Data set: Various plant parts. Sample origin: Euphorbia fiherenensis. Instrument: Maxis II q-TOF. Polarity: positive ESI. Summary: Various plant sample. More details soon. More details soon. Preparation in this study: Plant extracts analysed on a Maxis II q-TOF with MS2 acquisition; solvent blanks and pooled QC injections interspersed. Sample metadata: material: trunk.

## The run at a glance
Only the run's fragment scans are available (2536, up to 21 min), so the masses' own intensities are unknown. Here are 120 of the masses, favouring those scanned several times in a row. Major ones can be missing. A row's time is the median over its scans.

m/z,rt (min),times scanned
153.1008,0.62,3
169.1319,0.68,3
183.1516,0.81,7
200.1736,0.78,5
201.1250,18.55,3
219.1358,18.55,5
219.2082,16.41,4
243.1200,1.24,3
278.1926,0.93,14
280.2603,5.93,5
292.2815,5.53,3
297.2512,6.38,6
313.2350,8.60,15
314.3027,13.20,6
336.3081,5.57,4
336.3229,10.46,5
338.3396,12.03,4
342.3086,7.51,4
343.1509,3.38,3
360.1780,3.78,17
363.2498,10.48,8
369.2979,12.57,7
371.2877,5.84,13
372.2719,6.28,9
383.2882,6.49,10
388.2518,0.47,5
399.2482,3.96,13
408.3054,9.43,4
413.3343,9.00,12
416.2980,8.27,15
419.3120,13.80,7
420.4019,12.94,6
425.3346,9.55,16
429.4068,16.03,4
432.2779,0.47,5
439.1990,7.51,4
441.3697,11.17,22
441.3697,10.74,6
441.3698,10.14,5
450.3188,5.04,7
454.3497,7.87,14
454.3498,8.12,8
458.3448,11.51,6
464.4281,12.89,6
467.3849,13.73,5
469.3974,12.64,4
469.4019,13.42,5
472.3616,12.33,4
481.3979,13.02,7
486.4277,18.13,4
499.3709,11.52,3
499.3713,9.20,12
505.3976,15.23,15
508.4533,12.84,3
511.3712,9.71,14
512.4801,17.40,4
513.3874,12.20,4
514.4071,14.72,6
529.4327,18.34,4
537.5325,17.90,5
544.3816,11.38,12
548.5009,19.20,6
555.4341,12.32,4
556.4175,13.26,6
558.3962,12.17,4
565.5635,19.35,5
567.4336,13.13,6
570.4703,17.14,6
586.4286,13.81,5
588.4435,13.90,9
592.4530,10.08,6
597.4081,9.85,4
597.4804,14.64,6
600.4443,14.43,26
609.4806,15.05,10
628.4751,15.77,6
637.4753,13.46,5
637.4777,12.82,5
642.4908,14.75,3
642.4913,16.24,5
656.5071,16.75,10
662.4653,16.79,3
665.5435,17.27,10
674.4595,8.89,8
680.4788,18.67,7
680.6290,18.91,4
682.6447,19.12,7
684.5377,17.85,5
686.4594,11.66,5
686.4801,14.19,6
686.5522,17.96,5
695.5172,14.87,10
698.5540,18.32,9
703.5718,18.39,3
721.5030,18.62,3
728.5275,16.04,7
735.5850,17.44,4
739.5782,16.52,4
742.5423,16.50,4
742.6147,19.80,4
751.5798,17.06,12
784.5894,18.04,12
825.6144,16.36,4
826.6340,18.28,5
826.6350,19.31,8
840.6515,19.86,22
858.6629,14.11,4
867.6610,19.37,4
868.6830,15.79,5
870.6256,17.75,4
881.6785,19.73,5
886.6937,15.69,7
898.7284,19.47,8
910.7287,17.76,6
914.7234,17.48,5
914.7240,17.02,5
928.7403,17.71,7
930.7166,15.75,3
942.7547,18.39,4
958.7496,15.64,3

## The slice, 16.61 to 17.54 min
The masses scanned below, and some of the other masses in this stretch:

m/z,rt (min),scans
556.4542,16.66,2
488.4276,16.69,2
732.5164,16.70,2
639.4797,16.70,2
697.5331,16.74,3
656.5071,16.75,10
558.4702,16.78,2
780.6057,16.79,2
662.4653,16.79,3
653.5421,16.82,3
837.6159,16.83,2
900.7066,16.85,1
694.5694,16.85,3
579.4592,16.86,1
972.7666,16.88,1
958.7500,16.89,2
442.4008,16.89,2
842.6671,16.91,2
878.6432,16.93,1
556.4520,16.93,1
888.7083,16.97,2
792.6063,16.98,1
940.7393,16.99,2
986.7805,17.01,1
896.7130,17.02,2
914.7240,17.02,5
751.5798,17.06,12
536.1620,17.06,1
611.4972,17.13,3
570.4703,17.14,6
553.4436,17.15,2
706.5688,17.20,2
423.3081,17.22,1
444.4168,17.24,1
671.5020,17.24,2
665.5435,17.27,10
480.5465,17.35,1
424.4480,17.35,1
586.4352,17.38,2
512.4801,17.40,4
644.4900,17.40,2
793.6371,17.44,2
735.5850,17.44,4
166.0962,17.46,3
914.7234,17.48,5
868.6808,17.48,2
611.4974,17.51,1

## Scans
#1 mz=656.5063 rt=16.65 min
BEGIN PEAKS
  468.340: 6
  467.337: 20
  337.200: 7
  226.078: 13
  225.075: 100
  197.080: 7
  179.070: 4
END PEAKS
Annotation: Likely formula C37H66O8 ([M+NH4]+, ion C37H70NO8+). This scan alone may not settle the call.
Peaks:
179.070: C10H11O3+
197.080: C10H13O4+
225.075: C11H13O5+
337.200: C19H29O5+
467.337: C27H47O6+

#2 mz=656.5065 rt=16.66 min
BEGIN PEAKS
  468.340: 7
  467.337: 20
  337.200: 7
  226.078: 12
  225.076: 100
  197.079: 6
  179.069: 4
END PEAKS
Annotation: Likely formula C37H66O8 ([M+NH4]+, ion C37H70NO8+). This scan alone may not settle the call.
Peaks:
179.069: C10H11O3+
197.079: C10H13O4+
225.076: C11H13O5+
337.200: C19H29O5+
467.337: C27H47O6+

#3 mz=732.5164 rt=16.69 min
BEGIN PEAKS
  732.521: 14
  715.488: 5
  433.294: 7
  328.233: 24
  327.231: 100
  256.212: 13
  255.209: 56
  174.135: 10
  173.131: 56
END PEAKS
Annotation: Tentatively CC(C)c1ccc2c(c1)CCC1C(C)(C(=O)OCCOCCOCCOC(=O)C3(C)CCCC4(C)c5ccc(C(C)C)cc5CCC34)CCCC21C (C46H66O6, [M+NH4]+). Class: Prenol lipids.
Possible structures for C46H66O6 [M+NH4]+ (probability):
61% CC(C)c1ccc2c(c1)CCC1C(C)(C(=O)OCCOCCOCCOC(=O)C3(C)CCCC4(C)c5ccc(C(C)C)cc5CCC34)CCCC21C
39% not listed
Peaks:
173.131: C13H17+
255.209: C19H27+
327.231: C22H31O2+
433.294: C26H41O5+
715.488: C46H67O6+
732.521: C46H70NO6+ precursor

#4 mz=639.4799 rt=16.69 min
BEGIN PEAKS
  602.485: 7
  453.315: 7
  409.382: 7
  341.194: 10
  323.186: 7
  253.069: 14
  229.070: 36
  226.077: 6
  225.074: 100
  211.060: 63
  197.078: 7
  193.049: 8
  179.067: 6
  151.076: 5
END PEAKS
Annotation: Ion formula probably C37H67O8+. Another ion of the same compound would help confirm this.
Peaks:
151.076: C9H11O2+
193.049: C10H9O4+
197.078: C10H13O4+
211.060: C10H11O5+
225.074: C11H13O5+
229.070: C10H13O6+
253.069: C12H13O6+
323.186: C18H27O5+
341.194: C18H29O6+
453.315: C26H45O6+

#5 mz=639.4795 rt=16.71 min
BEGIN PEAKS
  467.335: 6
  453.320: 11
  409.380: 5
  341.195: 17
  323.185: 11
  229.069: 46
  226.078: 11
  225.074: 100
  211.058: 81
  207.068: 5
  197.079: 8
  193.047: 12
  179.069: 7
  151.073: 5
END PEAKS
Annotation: Ion formula probably C37H67O8+. Another ion of the same compound would help confirm this.
Peaks:
179.069: C10H11O3+
193.047: C10H9O4+
197.079: C10H13O4+
211.058: C10H11O5+
225.074: C11H13O5+
229.069: C10H13O6+
323.185: C18H27O5+
341.195: C18H29O6+
453.320: C26H45O6+
467.335: C27H47O6+

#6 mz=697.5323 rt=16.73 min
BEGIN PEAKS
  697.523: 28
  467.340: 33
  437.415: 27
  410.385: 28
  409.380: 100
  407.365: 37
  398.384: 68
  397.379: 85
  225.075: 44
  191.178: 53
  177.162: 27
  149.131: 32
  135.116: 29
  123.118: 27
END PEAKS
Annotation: Ion formula probably C39H73N2O8+. Another ion of the same compound would help confirm this.
Peaks:
123.118: C9H15+
135.116: C10H15+
149.131: C11H17+
177.162: C13H21+
191.178: C14H23+
225.075: C11H13O5+
407.365: C25H47N2O2+
409.380: C25H49N2O2+
467.340: C27H47O6+

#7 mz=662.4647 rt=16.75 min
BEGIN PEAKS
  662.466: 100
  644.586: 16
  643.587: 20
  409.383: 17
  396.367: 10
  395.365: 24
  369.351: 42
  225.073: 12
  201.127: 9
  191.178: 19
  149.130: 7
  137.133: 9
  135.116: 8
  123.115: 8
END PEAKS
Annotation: Low-mass fragments fit 137.133 C10H17+.

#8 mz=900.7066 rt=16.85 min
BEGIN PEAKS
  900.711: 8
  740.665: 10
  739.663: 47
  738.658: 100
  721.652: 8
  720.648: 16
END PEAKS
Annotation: Neutral losses: C6H10O5 to 738.658, C6H12O6 to 720.648.

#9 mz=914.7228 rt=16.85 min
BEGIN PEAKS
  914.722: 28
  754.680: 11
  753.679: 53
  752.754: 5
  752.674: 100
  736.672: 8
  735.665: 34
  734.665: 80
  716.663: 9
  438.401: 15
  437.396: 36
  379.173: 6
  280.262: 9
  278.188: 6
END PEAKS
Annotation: Neutral losses: C6H10O5 to 752.674, C6H12O6 to 734.665.

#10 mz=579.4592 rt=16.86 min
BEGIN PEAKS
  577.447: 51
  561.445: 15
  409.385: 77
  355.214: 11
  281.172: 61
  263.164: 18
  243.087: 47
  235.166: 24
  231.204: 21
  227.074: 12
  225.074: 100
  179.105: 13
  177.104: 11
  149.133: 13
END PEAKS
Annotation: Neutral losses: H2O to 561.445. Low-mass fragments fit 149.133 C11H17+.

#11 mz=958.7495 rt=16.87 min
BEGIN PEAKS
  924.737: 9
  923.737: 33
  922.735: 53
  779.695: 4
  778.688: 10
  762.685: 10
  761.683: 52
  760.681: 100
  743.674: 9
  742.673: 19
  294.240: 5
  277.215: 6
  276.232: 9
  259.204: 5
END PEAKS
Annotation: Ion formula probably C54H104NO12+. Another ion of the same compound would help confirm this.
Peaks:
259.204: C18H27O+
276.232: C18H30NO+
277.215: C18H29O2+
294.240: C18H32NO2+
760.681: C48H90NO5+
778.688: C48H92NO6+
779.695: C52H91O4+
922.735: C54H100NO10+

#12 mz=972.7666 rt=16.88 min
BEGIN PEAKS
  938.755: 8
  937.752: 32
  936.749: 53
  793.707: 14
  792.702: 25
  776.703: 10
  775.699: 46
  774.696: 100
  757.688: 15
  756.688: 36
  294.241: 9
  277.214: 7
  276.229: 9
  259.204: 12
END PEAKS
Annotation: Neutral losses: 2 H2O to 936.749, C6H12O6 to 792.702.

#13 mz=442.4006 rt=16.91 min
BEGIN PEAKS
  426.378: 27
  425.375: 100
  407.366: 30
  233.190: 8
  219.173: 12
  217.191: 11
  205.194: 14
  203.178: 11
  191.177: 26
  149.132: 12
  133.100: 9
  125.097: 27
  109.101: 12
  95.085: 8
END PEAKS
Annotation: Likely formula C30H48O ([M+NH4]+, ion C30H52NO+). This scan alone may not settle the call.
Peaks:
95.085: C7H11+
109.101: C8H13+
125.097: C8H13O+
133.100: C10H13+
149.132: C11H17+
191.177: C14H23+
203.178: C15H23+
205.194: C15H25+
219.173: C15H23O+
233.190: C16H25O+
407.366: C30H47+
425.375: C30H49O+

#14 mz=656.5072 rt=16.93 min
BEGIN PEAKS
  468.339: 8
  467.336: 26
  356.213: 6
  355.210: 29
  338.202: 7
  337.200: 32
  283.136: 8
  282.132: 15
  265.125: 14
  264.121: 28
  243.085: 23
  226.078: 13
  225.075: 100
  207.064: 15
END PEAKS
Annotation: Composition C37H70NO8+; not identified further. Class: Carboxylic acids and derivatives.
Peaks:
207.064: C11H11O4+
225.075: C11H13O5+
243.085: C11H15O6+
264.121: C14H18NO4+
282.132: C14H20NO5+
283.136: C11H23O8+
337.200: C19H29O5+
355.210: C19H31O6+
467.336: C27H47O6+

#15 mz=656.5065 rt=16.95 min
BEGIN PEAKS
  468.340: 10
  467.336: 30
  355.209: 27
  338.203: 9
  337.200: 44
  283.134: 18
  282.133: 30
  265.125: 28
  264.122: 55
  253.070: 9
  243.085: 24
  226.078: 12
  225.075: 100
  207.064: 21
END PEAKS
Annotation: Composition C37H70NO8+; not identified further. Class: Carboxylic acids and derivatives.
Peaks:
207.064: C11H11O4+
225.075: C11H13O5+
243.085: C11H15O6+
253.070: C12H13O6+
264.122: C14H18NO4+
282.133: C14H20NO5+
283.134: C18H19O3+
337.200: C19H29O5+
355.209: C19H31O6+
467.336: C27H47O6+

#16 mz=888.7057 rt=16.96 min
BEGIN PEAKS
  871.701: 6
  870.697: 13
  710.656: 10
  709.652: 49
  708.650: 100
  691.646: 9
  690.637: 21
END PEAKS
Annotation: Probably HexCer 44:1;O5, C50H97NO11, as [M+H]+.
Peaks:
690.637: C44H84NO4+
708.650: C44H86NO5+
870.697: C50H96NO10+

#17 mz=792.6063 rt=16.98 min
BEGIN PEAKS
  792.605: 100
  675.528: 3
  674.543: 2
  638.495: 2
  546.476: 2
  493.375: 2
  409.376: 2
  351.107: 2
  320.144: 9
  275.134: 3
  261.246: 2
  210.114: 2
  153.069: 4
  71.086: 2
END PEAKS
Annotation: Low-mass fragments fit 71.086 C5H11+.

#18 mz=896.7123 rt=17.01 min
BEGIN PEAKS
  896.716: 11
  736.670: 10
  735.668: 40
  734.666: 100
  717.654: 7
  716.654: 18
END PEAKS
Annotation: Neutral losses: C6H10O5 to 734.666, C6H12O6 to 716.654.

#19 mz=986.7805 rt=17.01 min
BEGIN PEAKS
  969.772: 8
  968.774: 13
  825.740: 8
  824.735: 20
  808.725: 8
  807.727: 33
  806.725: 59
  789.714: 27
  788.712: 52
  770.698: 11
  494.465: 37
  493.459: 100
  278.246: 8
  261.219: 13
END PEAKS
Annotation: Neutral losses: H2O to 968.774.

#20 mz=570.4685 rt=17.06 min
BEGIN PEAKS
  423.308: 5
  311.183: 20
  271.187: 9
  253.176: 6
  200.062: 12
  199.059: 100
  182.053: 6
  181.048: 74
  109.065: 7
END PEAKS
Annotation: Likely formula C33H60O6 ([M+NH4]+, ion C33H64NO6+).
Possible structures for C33H60O6 [M+NH4]+ (probability):
16% tris(2-ethylhexyl) cyclohexane-1,2,4-tricarboxylate, CCCCC(CC)COC(=O)C1CCC(C(=O)OCC(CC)CCCC)C(C(=O)OCC(CC)CCCC)C1
9% tris(2-ethylhexyl) cyclohexane-1,2,3-tricarboxylate, CCCCC(CC)COC(=O)C1CCCC(C(=O)OCC(CC)CCCC)C1C(=O)OCC(CC)CCCC
7% tris(2-ethylhexyl) cyclohexane-1,3,5-tricarboxylate, CCCCC(CC)COC(=O)C1CC(C(=O)OCC(CC)CCCC)CC(C(=O)OCC(CC)CCCC)C1
6% trioctyl cyclohexane-1,3,5-tricarboxylate, CCCCCCCCOC(=O)C1CC(C(=O)OCCCCCCCC)CC(C(=O)OCCCCCCCC)C1
5% tris(6-methylheptyl) cyclohexane-1,2,3-tricarboxylate, CC(C)CCCCCOC(=O)C1CCCC(C(=O)OCCCCCC(C)C)C1C(=O)OCCCCCC(C)C
57% not listed
Peaks:
109.065: C7H9O+
181.048: C9H9O4+
199.059: C9H11O5+
271.187: C15H27O4+
311.183: C17H27O5+

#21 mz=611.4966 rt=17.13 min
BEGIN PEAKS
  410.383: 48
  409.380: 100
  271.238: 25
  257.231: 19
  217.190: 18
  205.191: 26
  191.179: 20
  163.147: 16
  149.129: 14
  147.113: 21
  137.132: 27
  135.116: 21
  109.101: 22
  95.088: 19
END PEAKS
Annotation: Ion formula probably C35H67N2O6+. Another ion of the same compound would help confirm this.
Peaks:
109.101: C8H13+
135.116: C10H15+
137.132: C10H17+
147.113: C6H15N2O2+
149.129: C6H17N2O2+
163.147: C12H19+
191.179: C14H23+
205.191: C10H25N2O2+
217.190: C11H25N2O2+
409.380: C25H49N2O2+

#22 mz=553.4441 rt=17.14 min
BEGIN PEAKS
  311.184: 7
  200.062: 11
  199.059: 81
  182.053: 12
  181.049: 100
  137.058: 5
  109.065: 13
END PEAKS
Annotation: Appears at about the same time as scan 20, and together they fit one molecule, C33H60O6, as [M+NH4]+ there and [M+H]+ here. That would make the ion C33H61O6+.
Possible structures for C33H60O6 [M+H]+ (probability):
13% tris(2-ethylhexyl) cyclohexane-1,2,4-tricarboxylate, CCCCC(CC)COC(=O)C1CCC(C(=O)OCC(CC)CCCC)C(C(=O)OCC(CC)CCCC)C1
13% tris(2-ethylhexyl) cyclohexane-1,2,3-tricarboxylate, CCCCC(CC)COC(=O)C1CCCC(C(=O)OCC(CC)CCCC)C1C(=O)OCC(CC)CCCC
6% trioctyl cyclohexane-1,3,5-tricarboxylate, CCCCCCCCOC(=O)C1CC(C(=O)OCCCCCCCC)CC(C(=O)OCCCCCCCC)C1
4% tris(2-ethylhexyl) cyclohexane-1,3,5-tricarboxylate, CCCCC(CC)COC(=O)C1CC(C(=O)OCC(CC)CCCC)CC(C(=O)OCC(CC)CCCC)C1
3% tris(6-methylheptyl) cyclohexane-1,3,5-tricarboxylate, CC(C)CCCCCOC(=O)C1CC(C(=O)OCCCCCC(C)C)CC(C(=O)OCCCCCC(C)C)C1
61% not listed
Peaks:
109.065: C7H9O+
137.058: C8H9O2+
181.049: C9H9O4+
199.059: C9H11O5+
311.184: C17H27O5+

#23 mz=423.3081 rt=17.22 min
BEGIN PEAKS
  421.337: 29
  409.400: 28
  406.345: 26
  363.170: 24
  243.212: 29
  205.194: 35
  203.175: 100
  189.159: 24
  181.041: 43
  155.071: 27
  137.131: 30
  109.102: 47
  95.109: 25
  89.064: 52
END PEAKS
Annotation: Low-mass fragments fit 109.102 C8H13+.

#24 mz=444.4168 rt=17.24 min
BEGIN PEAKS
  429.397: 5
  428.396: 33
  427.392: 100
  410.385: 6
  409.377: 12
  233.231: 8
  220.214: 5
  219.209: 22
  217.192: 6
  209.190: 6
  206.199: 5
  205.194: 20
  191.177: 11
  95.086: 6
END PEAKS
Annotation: Likely formula C30H50O ([M+NH4]+, ion C30H54NO+). This scan alone may not settle the call.
Peaks:
95.086: C7H11+
191.177: C14H23+
205.194: C15H25+
209.190: C14H25O+
217.192: C16H25+
219.209: C16H27+
427.392: C30H51O+

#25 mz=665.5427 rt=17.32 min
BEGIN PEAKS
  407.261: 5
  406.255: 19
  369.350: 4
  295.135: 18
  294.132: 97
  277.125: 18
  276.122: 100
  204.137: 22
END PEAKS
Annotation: Ion formula probably C39H73N2O6+.
Peaks:
204.137: C13H18NO+
276.122: C15H18NO4+
294.132: C15H20NO5+

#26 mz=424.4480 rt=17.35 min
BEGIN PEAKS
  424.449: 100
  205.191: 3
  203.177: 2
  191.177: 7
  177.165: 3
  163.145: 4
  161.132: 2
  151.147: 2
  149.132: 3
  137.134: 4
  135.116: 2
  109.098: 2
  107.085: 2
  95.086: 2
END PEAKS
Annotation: Low-mass fragments fit 137.134 C10H17+, 95.086 C7H11+.

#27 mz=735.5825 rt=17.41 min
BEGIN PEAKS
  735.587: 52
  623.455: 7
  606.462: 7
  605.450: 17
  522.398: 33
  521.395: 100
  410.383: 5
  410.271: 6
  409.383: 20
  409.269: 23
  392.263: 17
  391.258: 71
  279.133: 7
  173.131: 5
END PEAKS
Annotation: Ion formula probably C43H79N2O7+.
Peaks:
173.131: C13H17+
279.133: C14H19N2O4+
409.269: C22H37N2O5+
409.383: C30H49+
521.395: C30H53N2O5+
605.450: C35H61N2O6+
623.455: C35H63N2O7+
735.587: C43H79N2O7+ precursor

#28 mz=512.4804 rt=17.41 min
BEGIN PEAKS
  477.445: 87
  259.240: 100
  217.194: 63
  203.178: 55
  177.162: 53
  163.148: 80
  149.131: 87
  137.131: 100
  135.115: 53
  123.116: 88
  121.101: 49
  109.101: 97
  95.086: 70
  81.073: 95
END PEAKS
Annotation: Composition C35H62NO+; not identified further.
Peaks:
95.086: C7H11+
109.101: C8H13+
121.101: C9H13+
123.116: C9H15+
135.115: C10H15+
137.131: C10H17+
149.131: C11H17+
163.148: C12H19+
177.162: C13H21+
203.178: C15H23+
217.194: C16H25+
259.240: C19H31+
477.445: C35H57+

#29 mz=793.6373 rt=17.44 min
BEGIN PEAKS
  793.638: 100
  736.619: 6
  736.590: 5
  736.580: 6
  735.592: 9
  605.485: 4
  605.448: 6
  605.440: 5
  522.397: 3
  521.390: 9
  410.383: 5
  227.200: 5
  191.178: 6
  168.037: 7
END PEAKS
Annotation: No confident match or formula.

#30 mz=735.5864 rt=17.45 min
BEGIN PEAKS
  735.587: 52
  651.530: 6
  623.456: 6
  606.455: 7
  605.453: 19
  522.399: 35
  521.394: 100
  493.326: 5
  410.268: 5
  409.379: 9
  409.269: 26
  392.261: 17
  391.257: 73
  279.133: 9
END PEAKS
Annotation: Ion formula probably C43H79N2O7+.
Peaks:
279.133: C14H19N2O4+
391.257: C22H35N2O4+
409.269: C22H37N2O5+
493.326: C27H45N2O6+
521.394: C30H53N2O5+
605.453: C35H61N2O6+
623.456: C35H63N2O7+
735.587: C43H79N2O7+ precursor

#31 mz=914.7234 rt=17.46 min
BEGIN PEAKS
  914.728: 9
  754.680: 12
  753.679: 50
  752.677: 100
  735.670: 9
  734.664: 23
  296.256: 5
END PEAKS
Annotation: Ion formula probably C57H97NNaO6+. Another ion of the same compound would help confirm this.

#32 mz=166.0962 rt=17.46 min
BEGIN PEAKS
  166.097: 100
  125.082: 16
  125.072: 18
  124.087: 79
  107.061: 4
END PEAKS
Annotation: Likely formula C8H11N3O ([M+H]+, ion C8H12N3O+).
Possible structures for C8H11N3O [M+H]+ (probability):
8% CC(=O)Nc1ccc(C)c(N)n1 (in silico)
4% CC(=O)Nc1cc(C)cc(N)n1 (in silico)
3% CC(=O)Nc1nc(N)ccc1C (in silico)
85% not listed
Peaks:
107.061: C6H7N2+
124.087: C6H10N3+
125.072: C6H9N2O+
166.097: C8H12N3O+ precursor

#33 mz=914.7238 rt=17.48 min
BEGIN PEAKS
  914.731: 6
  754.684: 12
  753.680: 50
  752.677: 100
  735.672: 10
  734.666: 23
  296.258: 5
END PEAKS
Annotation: Ion formula probably C57H97NNaO6+. Another ion of the same compound would help confirm this.

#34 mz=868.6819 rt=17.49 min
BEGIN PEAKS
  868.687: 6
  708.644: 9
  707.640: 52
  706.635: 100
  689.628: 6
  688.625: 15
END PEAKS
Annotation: Neutral losses: C6H10O5 to 706.635, C6H12O6 to 688.625.

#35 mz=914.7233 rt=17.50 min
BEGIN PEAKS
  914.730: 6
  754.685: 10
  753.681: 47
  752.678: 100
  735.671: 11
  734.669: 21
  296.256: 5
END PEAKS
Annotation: Ion formula probably C57H97NNaO6+. Another ion of the same compound would help confirm this.

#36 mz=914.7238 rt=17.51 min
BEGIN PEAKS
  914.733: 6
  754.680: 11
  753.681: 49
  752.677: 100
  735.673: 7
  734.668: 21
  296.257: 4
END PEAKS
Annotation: Ion formula probably C57H97NNaO6+. Another ion of the same compound would help confirm this.

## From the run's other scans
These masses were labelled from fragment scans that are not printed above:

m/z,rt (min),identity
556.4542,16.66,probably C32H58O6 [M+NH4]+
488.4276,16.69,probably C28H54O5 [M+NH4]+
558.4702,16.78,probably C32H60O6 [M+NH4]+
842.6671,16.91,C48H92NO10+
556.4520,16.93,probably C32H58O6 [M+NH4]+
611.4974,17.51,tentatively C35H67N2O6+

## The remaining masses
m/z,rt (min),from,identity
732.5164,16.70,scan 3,"tentatively CC(C)c1ccc2c(c1)CCC1C(C)(C(=O)OCCOCCOCCOC(=O)C3(C)CCCC4(C)c5ccc(C(C)C)cc5CCC34)CCCC21C, C46H66O6 [M+NH4]+, usually a lab contaminant"
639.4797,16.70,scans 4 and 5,tentatively C37H67O8+
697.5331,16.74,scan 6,tentatively C39H73N2O8+
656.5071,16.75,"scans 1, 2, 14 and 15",probably C37H66O8 [M+NH4]+
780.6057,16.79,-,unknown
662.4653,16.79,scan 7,unknown
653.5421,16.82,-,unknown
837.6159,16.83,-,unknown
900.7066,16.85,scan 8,unknown
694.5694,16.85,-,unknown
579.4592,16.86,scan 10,unknown
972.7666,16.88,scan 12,unknown
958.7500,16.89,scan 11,tentatively C54H104NO12+
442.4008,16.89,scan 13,probably C30H48O [M+NH4]+
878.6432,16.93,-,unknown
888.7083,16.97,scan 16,"likely HexCer 44:1;O5, C50H97NO11 [M+H]+"
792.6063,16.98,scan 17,unknown
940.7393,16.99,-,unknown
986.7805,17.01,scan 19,unknown
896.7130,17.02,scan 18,unknown
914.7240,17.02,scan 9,unknown
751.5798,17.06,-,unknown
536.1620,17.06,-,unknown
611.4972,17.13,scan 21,tentatively C35H67N2O6+
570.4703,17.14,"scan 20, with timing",probably [M+NH4]+ of the molecule that gives 553.4436 (C33H60O6)
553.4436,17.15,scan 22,probably C33H60O6 [M+H]+
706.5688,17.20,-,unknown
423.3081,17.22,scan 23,unknown
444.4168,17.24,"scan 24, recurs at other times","probably C30H50O [M+NH4]+ (perhaps background, or a peak's tail)"
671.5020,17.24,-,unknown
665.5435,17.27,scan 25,tentatively C39H73N2O6+
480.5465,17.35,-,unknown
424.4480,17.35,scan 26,unknown
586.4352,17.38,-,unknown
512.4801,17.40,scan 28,C35H62NO+
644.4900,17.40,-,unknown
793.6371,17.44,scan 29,unknown
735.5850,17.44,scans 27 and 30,tentatively C43H79N2O7+
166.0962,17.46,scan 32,probably C8H11N3O [M+H]+
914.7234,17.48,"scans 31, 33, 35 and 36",tentatively C57H97NNaO6+
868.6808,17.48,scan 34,unknown

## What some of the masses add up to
- At 17.15 min, 2 masses probably come from one molecule, C33H60O6: 553.4436 [M+H]+ and 570.4703 [M+NH4]+.